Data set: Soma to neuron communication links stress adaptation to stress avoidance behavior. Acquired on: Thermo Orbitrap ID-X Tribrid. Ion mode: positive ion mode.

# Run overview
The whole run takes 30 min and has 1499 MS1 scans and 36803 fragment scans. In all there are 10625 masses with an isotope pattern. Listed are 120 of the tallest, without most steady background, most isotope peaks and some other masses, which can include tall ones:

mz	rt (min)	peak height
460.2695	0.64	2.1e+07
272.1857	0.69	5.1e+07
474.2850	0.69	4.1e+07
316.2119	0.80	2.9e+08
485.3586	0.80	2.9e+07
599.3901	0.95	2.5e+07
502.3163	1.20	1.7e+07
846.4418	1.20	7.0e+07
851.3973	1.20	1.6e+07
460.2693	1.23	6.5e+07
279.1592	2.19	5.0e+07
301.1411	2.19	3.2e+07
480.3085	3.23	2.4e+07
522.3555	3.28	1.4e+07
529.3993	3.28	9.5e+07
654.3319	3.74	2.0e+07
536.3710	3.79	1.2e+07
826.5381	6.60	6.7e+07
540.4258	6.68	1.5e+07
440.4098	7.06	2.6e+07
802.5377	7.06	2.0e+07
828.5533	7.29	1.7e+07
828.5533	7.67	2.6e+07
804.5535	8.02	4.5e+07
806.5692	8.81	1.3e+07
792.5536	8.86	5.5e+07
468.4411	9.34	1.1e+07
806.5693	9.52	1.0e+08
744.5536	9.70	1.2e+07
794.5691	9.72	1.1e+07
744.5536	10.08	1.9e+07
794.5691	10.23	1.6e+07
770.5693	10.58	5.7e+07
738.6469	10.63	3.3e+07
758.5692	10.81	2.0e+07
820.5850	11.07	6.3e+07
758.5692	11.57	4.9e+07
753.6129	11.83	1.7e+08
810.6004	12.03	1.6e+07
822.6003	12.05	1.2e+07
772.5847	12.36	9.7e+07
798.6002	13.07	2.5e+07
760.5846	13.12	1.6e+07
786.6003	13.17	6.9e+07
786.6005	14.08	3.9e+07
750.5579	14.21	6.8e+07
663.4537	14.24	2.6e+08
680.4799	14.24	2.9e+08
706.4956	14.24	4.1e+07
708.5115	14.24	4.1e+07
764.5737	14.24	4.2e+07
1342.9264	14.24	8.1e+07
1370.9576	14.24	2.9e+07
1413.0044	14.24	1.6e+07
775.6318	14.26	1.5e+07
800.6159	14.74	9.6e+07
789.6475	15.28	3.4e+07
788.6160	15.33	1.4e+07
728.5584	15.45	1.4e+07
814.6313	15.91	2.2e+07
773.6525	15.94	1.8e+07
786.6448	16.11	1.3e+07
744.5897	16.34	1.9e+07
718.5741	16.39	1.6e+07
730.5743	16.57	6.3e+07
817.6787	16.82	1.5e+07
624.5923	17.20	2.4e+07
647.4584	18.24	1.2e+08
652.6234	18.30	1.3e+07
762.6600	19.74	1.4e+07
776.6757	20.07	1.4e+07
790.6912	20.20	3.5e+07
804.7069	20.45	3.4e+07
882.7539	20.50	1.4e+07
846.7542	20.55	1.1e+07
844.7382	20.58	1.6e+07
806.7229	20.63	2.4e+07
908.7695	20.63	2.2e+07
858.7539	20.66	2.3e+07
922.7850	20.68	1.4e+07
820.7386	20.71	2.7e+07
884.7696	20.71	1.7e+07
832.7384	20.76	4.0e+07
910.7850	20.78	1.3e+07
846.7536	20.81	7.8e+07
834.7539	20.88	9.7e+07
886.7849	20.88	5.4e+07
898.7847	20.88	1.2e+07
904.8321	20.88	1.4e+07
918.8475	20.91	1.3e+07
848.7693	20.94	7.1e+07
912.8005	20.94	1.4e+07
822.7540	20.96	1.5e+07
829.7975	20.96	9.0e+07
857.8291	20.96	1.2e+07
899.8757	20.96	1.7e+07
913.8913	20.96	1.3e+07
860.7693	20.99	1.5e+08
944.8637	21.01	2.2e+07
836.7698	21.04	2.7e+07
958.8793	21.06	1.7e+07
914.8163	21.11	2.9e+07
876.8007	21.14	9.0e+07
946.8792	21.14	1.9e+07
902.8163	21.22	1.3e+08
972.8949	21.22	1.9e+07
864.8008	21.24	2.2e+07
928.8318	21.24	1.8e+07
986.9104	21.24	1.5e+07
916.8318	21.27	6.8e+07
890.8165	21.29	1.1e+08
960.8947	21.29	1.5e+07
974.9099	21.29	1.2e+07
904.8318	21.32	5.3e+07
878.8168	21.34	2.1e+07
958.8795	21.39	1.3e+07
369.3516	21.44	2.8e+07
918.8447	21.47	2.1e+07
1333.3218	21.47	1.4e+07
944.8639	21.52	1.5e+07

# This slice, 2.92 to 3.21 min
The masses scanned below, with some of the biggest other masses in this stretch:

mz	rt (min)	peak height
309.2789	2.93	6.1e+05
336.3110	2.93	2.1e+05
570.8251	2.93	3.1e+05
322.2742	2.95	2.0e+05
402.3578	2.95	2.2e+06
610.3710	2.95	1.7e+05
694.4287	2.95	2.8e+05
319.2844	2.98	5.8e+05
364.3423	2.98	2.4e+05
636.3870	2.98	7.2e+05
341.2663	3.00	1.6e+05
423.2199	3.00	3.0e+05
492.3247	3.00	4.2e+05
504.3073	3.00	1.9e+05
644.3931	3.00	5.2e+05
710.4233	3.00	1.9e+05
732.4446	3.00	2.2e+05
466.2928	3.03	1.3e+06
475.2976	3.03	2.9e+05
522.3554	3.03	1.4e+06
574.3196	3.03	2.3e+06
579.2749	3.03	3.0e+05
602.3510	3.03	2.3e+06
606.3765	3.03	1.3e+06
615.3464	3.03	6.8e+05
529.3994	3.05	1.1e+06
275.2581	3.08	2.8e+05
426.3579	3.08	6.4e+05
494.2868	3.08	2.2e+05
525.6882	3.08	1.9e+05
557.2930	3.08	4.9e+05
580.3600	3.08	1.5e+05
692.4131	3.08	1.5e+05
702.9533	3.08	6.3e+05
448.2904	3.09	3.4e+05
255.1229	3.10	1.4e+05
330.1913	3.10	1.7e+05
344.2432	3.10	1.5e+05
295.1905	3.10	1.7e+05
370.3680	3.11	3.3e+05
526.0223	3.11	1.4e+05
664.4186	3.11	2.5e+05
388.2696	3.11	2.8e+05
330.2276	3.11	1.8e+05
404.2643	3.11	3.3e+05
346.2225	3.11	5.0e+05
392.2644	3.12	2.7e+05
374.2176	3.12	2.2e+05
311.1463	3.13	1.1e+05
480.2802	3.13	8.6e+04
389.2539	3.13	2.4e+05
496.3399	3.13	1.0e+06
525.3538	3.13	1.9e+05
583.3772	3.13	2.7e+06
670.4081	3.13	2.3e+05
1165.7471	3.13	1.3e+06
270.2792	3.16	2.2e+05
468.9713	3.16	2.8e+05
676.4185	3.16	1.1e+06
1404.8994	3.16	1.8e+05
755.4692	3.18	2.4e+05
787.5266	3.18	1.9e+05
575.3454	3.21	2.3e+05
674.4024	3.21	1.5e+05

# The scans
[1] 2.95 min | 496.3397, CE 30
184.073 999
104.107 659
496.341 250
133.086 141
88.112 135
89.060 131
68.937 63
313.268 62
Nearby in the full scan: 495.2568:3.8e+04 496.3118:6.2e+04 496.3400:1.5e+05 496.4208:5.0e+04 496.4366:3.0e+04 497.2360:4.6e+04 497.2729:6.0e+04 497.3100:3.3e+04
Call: Composition C24H51NO7P+; not identified further. Estimated probability 1.00.
Annotated peaks:
  88.112 C5H14N+
  104.107 C5H14NO+
  184.073 C5H15NO4P+
  496.341 C24H51NO7P+ (precursor)

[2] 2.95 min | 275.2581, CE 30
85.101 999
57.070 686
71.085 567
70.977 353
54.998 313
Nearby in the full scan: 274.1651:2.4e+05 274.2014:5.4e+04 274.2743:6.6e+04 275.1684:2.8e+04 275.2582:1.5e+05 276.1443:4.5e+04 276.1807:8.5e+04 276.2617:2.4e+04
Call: Composition C16H35O3+; not identified further. Estimated probability 0.99.
Annotated peaks:
  57.070 C4H9+
  71.085 C5H11+
  85.101 C6H13+ (loss of C10H22O3)

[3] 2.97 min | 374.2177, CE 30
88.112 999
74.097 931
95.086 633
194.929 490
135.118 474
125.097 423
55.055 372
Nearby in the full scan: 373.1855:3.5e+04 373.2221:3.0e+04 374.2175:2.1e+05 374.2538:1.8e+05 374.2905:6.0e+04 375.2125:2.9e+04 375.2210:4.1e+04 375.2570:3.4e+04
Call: Best ion formula, uncertain: C18H32NO7+. A better scan would help confirm this. Estimated probability 0.83. The spectrum may be mixed.
Annotated peaks:
  55.055 C4H7+
  74.097 C4H12N+
  88.112 C5H14N+
  95.086 C7H11+

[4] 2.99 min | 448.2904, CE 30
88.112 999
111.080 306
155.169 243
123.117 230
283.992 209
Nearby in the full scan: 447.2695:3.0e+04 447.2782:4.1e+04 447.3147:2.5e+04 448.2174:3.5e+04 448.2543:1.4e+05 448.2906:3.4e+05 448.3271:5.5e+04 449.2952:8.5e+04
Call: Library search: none. Candidate ion formulas, none certain: C22H42NO8+, score 0.71. Under C22H42NO8+: assigned ions: 123.117 C9H15+, 111.080 C7H11O+, 88.112 C5H14N+.

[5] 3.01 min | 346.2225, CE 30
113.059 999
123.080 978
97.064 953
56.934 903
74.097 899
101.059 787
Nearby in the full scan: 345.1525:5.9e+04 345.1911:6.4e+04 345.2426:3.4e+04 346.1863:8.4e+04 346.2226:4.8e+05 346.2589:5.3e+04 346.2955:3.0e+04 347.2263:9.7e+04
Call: Best ion formula, uncertain: C17H32NO6+. A better scan would help confirm this. Estimated probability 0.88.
Annotated peaks:
  74.097 C4H12N+
  97.064 C6H9O+
  101.059 C5H9O2+
  113.059 C6H9O2+
  123.080 C8H11O+

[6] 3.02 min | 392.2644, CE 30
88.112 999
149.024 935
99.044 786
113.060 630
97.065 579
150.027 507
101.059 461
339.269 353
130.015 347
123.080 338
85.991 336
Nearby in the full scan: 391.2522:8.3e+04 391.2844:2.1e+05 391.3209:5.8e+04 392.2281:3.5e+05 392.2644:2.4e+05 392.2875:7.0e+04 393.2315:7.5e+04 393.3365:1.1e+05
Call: Best ion formula, uncertain: C19H38NO7+. Estimated probability 0.51. The spectrum may be mixed.
Annotated peaks:
  88.112 C5H14N+
  97.065 C6H9O+
  99.044 C5H7O2+
  101.059 C5H9O2+
  113.060 C6H9O2+
  123.080 C8H11O+
  149.024 C8H5O3+

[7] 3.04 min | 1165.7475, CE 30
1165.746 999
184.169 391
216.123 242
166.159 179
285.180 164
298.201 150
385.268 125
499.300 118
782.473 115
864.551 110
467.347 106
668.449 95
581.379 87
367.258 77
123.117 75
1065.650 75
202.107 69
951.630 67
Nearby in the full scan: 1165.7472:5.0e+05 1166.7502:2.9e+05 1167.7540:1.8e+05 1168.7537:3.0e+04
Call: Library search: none. No formula scored well. Fragments with one fitting formula: 166.159 C11H20N+, 123.117 C9H15+.

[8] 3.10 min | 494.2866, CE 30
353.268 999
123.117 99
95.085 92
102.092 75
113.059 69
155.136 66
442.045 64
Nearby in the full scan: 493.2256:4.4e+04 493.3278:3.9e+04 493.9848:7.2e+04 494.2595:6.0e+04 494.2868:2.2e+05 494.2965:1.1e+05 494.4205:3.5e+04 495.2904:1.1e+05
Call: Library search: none. No formula scored well. Fragments with one fitting formula: 113.059 C6H9O2+, 95.085 C7H11+. The spectrum may be mixed.

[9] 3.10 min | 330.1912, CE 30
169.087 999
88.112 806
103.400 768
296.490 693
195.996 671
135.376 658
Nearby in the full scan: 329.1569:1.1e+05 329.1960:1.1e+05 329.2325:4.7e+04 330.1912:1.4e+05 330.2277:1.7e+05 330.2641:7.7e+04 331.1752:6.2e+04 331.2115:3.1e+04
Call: Best ion formula, uncertain: C16H28NO6+. A better scan would help confirm this. Much of the strong signal is not assigned to this ion. The spectrum may be mixed.

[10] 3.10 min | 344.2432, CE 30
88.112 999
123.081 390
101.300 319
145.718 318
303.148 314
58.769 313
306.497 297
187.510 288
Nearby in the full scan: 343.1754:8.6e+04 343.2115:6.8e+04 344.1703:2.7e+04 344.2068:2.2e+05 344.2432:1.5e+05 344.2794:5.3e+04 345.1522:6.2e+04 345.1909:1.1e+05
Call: Best ion formula, uncertain: C18H34NO5+. Much of the strong signal is not assigned to this ion. The spectrum may be mixed.

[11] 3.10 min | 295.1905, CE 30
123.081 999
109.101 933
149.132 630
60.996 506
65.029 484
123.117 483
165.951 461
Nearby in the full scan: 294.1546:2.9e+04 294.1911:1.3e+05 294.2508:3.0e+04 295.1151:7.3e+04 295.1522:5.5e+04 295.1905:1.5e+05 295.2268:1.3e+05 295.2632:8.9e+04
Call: Best ion formula, uncertain: C17H27O4+. Estimated probability 0.80. The spectrum may be mixed.
Annotated peaks:
  109.101 C8H13+ (loss of C9H14O4)
  123.081 C8H11O+ (loss of C9H16O3)
  123.117 C9H15+ (loss of C8H12O4)
  149.132 C11H17+ (loss of C6H10O4)

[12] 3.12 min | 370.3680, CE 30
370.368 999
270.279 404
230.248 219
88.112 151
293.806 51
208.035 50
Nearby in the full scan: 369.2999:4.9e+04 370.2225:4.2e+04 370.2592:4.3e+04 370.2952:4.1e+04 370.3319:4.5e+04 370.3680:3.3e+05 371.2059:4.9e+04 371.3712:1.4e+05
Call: Best ion formula, uncertain: C23H48NO2+. Estimated probability 0.83.
Annotated peaks:
  88.112 C5H14N+
  230.248 C14H32NO+ (loss of C9H16O)
  270.279 C17H36NO+ (loss of C6H12O)
  370.368 C23H48NO2+ (precursor)
Chance of each structure for C23H48NO2 [M]+:
  CC1(C)CC(O)CC(C)(C)[N+]1(C)CCCCCCCCCCCCCO, p=0.13
  something else, p=0.87

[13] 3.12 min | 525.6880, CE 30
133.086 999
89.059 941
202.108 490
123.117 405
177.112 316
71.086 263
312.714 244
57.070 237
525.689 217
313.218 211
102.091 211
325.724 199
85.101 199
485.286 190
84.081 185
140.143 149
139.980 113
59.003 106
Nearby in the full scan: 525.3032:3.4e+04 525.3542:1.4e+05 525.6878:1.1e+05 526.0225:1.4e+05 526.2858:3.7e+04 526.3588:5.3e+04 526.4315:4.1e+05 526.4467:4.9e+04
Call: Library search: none. No formula scored well. Fragments with one fitting formula: 140.143 C9H18N+, 133.086 C6H13O3+, 123.117 C9H15+, 102.091 C5H12NO+, 89.059 C4H9O2+, 85.101 C6H13+, 84.081 C5H10N+, 71.086 C5H11+, 57.070 C4H9+. Often a marker: 133.086 (polyethylene glycol unit), 89.059 (polyethylene glycol unit), 84.081 (lysine or pipecolate immonium); isomers are possible. The spectrum may be mixed.

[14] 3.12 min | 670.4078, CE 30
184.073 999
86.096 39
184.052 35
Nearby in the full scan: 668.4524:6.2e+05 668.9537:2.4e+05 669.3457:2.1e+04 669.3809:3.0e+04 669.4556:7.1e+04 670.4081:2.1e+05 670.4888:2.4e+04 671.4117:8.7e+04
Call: Best ion formula, uncertain: C35H61NO9P+. Estimated probability 0.84. Class: Glycerophospholipids.
Annotated peaks:
  184.073 C5H15NO4P+

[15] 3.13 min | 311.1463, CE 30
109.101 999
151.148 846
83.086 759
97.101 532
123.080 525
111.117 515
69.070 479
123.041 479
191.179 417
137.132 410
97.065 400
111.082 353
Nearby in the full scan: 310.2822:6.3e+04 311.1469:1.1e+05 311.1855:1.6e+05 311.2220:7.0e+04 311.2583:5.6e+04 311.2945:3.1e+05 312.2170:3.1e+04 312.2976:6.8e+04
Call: Best ion formula, uncertain: C14H24NaO6+. This ion alone may not settle the call. Estimated probability 0.68. The spectrum may be mixed.
Annotated peaks:
  69.070 C5H9+
  83.086 C6H11+
  97.065 C6H9O+
  97.101 C7H13+
  109.101 C8H13+
  111.117 C8H15+
  123.041 C5H8NaO2+ (loss of C9H16O4)
  123.080 C8H11O+ (loss of C6H13NaO5)
  137.132 C10H17+ (loss of C4H7NaO6)
  151.148 C11H19+ (loss of C3H5NaO6)

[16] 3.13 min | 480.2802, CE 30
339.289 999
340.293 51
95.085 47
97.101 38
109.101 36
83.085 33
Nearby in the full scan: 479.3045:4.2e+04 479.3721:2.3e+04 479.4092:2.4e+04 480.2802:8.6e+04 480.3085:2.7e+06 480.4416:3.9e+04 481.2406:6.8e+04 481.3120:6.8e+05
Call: Best ion formula, uncertain: C22H42NO10+. This spectrum alone may not be enough to confirm it. Estimated probability 0.56. The spectrum may be mixed.
Annotated peaks:
  95.085 C7H11+
  339.289 C21H39O3+ (loss of CH3NO7)

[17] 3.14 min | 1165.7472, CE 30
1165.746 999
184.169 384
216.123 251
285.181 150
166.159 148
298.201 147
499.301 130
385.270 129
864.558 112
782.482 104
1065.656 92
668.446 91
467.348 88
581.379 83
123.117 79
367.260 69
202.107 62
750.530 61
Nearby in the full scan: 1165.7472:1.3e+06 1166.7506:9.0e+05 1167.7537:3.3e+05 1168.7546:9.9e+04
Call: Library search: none. No formula scored well. Fragments with one fitting formula: 166.159 C11H20N+, 123.117 C9H15+.

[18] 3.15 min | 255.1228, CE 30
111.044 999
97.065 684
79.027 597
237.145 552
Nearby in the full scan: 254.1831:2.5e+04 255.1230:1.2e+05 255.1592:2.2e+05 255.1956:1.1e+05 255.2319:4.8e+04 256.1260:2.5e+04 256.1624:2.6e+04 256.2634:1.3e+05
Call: Composition C13H19O5+; not identified further. A better scan would help confirm this. Estimated probability 0.91. The spectrum may be mixed.
Annotated peaks:
  97.065 C6H9O+ (loss of C7H10O4)
  111.044 C6H7O2+ (loss of C7H12O3)

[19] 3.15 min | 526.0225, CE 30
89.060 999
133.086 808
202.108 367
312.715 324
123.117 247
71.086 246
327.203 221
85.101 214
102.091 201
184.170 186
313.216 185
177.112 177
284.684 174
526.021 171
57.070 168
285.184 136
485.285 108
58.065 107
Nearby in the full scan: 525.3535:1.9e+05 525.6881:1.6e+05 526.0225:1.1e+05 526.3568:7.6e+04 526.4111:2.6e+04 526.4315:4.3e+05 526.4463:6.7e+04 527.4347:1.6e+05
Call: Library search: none. No formula scored well. Fragments with one fitting formula: 133.086 C6H13O3+, 123.117 C9H15+, 102.091 C5H12NO+, 89.060 C4H9O2+, 85.101 C6H13+, 71.086 C5H11+, 58.065 C3H8N+, 57.070 C4H9+. Often a marker: 133.086 (polyethylene glycol unit), 89.060 (polyethylene glycol unit); isomers are possible. The spectrum may be mixed.

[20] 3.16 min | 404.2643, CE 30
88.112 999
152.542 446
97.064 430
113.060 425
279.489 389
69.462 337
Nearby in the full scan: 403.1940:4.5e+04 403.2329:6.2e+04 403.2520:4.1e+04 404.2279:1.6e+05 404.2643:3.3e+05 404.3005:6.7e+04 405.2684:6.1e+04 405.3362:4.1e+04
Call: Best ion formula, uncertain: C20H38NO7+. Estimated probability 0.89.
Annotated peaks:
  88.112 C5H14N+
  97.064 C6H9O+
  113.060 C6H9O2+

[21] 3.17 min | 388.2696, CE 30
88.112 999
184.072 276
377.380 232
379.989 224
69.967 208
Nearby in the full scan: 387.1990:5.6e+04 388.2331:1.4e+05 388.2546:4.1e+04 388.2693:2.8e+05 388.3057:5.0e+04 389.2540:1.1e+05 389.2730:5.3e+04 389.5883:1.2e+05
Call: Best ion formula, uncertain: C20H38NO6+. A better scan would help confirm this. Estimated probability 0.71. The spectrum may be mixed.
Annotated peaks:
  88.112 C5H14N+

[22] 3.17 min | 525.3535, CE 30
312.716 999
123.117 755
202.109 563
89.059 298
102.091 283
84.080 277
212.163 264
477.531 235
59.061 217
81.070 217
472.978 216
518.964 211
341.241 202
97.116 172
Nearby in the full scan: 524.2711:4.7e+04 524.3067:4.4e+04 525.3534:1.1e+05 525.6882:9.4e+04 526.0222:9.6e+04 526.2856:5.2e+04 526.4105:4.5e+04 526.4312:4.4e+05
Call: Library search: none. No formula scored well. Fragments with one fitting formula: 123.117 C9H15+, 102.091 C5H12NO+, 89.059 C4H9O2+, 84.080 C5H10N+, 81.070 C6H9+, 59.061 C2H7N2+. Often a marker: 89.059 (polyethylene glycol unit), 84.080 (lysine or pipecolate immonium); isomers are possible. The spectrum may be mixed.

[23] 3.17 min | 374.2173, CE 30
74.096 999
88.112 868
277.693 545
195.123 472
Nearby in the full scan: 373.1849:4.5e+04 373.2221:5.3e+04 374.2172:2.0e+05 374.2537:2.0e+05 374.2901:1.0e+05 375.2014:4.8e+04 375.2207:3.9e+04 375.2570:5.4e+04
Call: Best ion formula, uncertain: C18H32NO7+. Estimated probability 0.85. The spectrum may be mixed.
Annotated peaks:
  74.096 C4H12N+
  88.112 C5H14N+
  195.123 C8H19O5+ (loss of C10H13NO2)

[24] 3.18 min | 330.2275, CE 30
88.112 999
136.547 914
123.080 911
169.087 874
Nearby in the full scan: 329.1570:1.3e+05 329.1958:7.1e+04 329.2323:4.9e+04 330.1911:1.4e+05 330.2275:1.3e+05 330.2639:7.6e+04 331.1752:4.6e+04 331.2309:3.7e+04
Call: Composition C17H32NO5+; not identified further. Estimated probability 0.95. The spectrum may be mixed.
Annotated peaks:
  88.112 C5H14N+
  123.080 C8H11O+

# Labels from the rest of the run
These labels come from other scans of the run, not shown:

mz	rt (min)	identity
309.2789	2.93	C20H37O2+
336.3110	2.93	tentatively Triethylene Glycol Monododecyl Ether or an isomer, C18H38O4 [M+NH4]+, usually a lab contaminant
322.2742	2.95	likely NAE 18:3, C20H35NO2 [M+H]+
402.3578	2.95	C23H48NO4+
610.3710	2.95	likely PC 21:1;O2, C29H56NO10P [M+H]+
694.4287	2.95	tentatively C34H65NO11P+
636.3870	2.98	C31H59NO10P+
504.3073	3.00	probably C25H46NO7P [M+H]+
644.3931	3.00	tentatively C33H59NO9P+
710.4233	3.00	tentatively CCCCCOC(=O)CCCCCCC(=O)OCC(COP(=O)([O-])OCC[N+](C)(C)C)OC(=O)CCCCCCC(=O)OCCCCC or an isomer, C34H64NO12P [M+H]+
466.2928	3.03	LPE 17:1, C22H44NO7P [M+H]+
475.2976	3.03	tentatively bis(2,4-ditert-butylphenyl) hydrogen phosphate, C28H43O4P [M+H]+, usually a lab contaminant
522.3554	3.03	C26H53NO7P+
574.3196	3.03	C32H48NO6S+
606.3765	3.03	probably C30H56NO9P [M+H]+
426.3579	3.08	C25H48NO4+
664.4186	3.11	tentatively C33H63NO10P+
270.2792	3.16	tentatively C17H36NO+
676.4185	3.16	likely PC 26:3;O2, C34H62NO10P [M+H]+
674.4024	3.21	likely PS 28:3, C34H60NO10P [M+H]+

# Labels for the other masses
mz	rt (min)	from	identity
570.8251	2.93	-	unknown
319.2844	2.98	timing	probably [M+H]+ of the molecule that gives 336.3110 (tentatively Triethylene Glycol Monododecyl Ether or an isomer), usually a lab contaminant
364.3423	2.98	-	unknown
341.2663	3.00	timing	probably [M+Na]+ of the molecule that gives 336.3110 (tentatively Triethylene Glycol Monododecyl Ether or an isomer), usually a lab contaminant
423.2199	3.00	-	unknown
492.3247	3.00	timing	probably [M+NH4]+ of the molecule that gives 475.2976 (C28H43O4P), usually a lab contaminant
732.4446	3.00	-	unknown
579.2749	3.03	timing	probably [M+Na]+ of the molecule that gives 574.3196 (C32H44O6S)
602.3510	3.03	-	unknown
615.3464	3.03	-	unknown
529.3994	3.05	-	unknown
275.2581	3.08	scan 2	C16H35O3+
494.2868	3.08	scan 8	unknown
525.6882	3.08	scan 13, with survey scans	probably an isotope peak of 525.3538
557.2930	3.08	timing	probably [M+H]+ of the molecule that gives 574.3196 (C32H44O6S)
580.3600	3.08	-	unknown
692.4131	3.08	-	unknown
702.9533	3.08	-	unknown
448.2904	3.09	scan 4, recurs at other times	unknown (perhaps background, or a peak's tail)
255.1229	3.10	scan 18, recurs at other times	probably C13H19O5+ (the spectrum may be mixed) (perhaps background, or a peak's tail)
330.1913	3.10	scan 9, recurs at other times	tentatively C16H28NO6+ (the spectrum may be mixed) (perhaps background, or a peak's tail)
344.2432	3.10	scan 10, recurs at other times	tentatively C18H34NO5+ (the spectrum may be mixed) (perhaps background, or a peak's tail)
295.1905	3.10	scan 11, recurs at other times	tentatively C17H27O4+ (the spectrum may be mixed) (perhaps background, or a peak's tail)
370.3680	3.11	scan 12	tentatively C23H48NO2+
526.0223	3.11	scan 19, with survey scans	probably an isotope peak of 525.3538
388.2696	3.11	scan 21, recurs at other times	tentatively C20H38NO6+ (the spectrum may be mixed) (perhaps background, or a peak's tail)
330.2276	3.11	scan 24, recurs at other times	C17H32NO5+ (the spectrum may be mixed) (perhaps background, or a peak's tail)
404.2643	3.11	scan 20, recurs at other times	tentatively C20H38NO7+ (perhaps background, or a peak's tail)
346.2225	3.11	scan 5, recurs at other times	tentatively C17H32NO6+ (perhaps background, or a peak's tail)
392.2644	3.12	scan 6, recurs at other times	tentatively C19H38NO7+ (the spectrum may be mixed) (perhaps background, or a peak's tail)
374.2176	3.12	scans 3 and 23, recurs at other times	tentatively C18H32NO7+ (the spectrum may be mixed) (perhaps background, or a peak's tail)
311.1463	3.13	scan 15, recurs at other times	tentatively C14H24NaO6+ (the spectrum may be mixed) (perhaps background, or a peak's tail)
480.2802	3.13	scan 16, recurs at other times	tentatively C22H42NO10+ (the spectrum may be mixed) (perhaps background, or a peak's tail)
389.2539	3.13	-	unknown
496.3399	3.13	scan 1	C24H51NO7P+
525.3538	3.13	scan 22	unknown
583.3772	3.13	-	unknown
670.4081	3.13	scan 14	tentatively C35H61NO9P+
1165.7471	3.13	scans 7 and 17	unknown
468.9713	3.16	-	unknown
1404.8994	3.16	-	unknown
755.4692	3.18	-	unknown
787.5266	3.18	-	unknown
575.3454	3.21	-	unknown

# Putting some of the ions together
- At 2.93 min, 3 masses probably come from one molecule, tentatively Triethylene Glycol Monododecyl Ether or an isomer (C18H38O4), usually a lab contaminant: 336.3110 [M+NH4]+, 319.2844 [M+H]+ and 341.2663 [M+Na]+.
- At 3.03 min, 2 masses probably come from one molecule, tentatively bis(2,4-ditert-butylphenyl) hydrogen phosphate (C28H43O4P), usually a lab contaminant: 475.2976 [M+H]+ and 492.3247 [M+NH4]+.
- At 3.03 min, 3 masses probably come from one molecule, C32H44O6S: 574.3196 [M+NH4]+, 557.2930 [M+H]+ and 579.2749 [M+Na]+.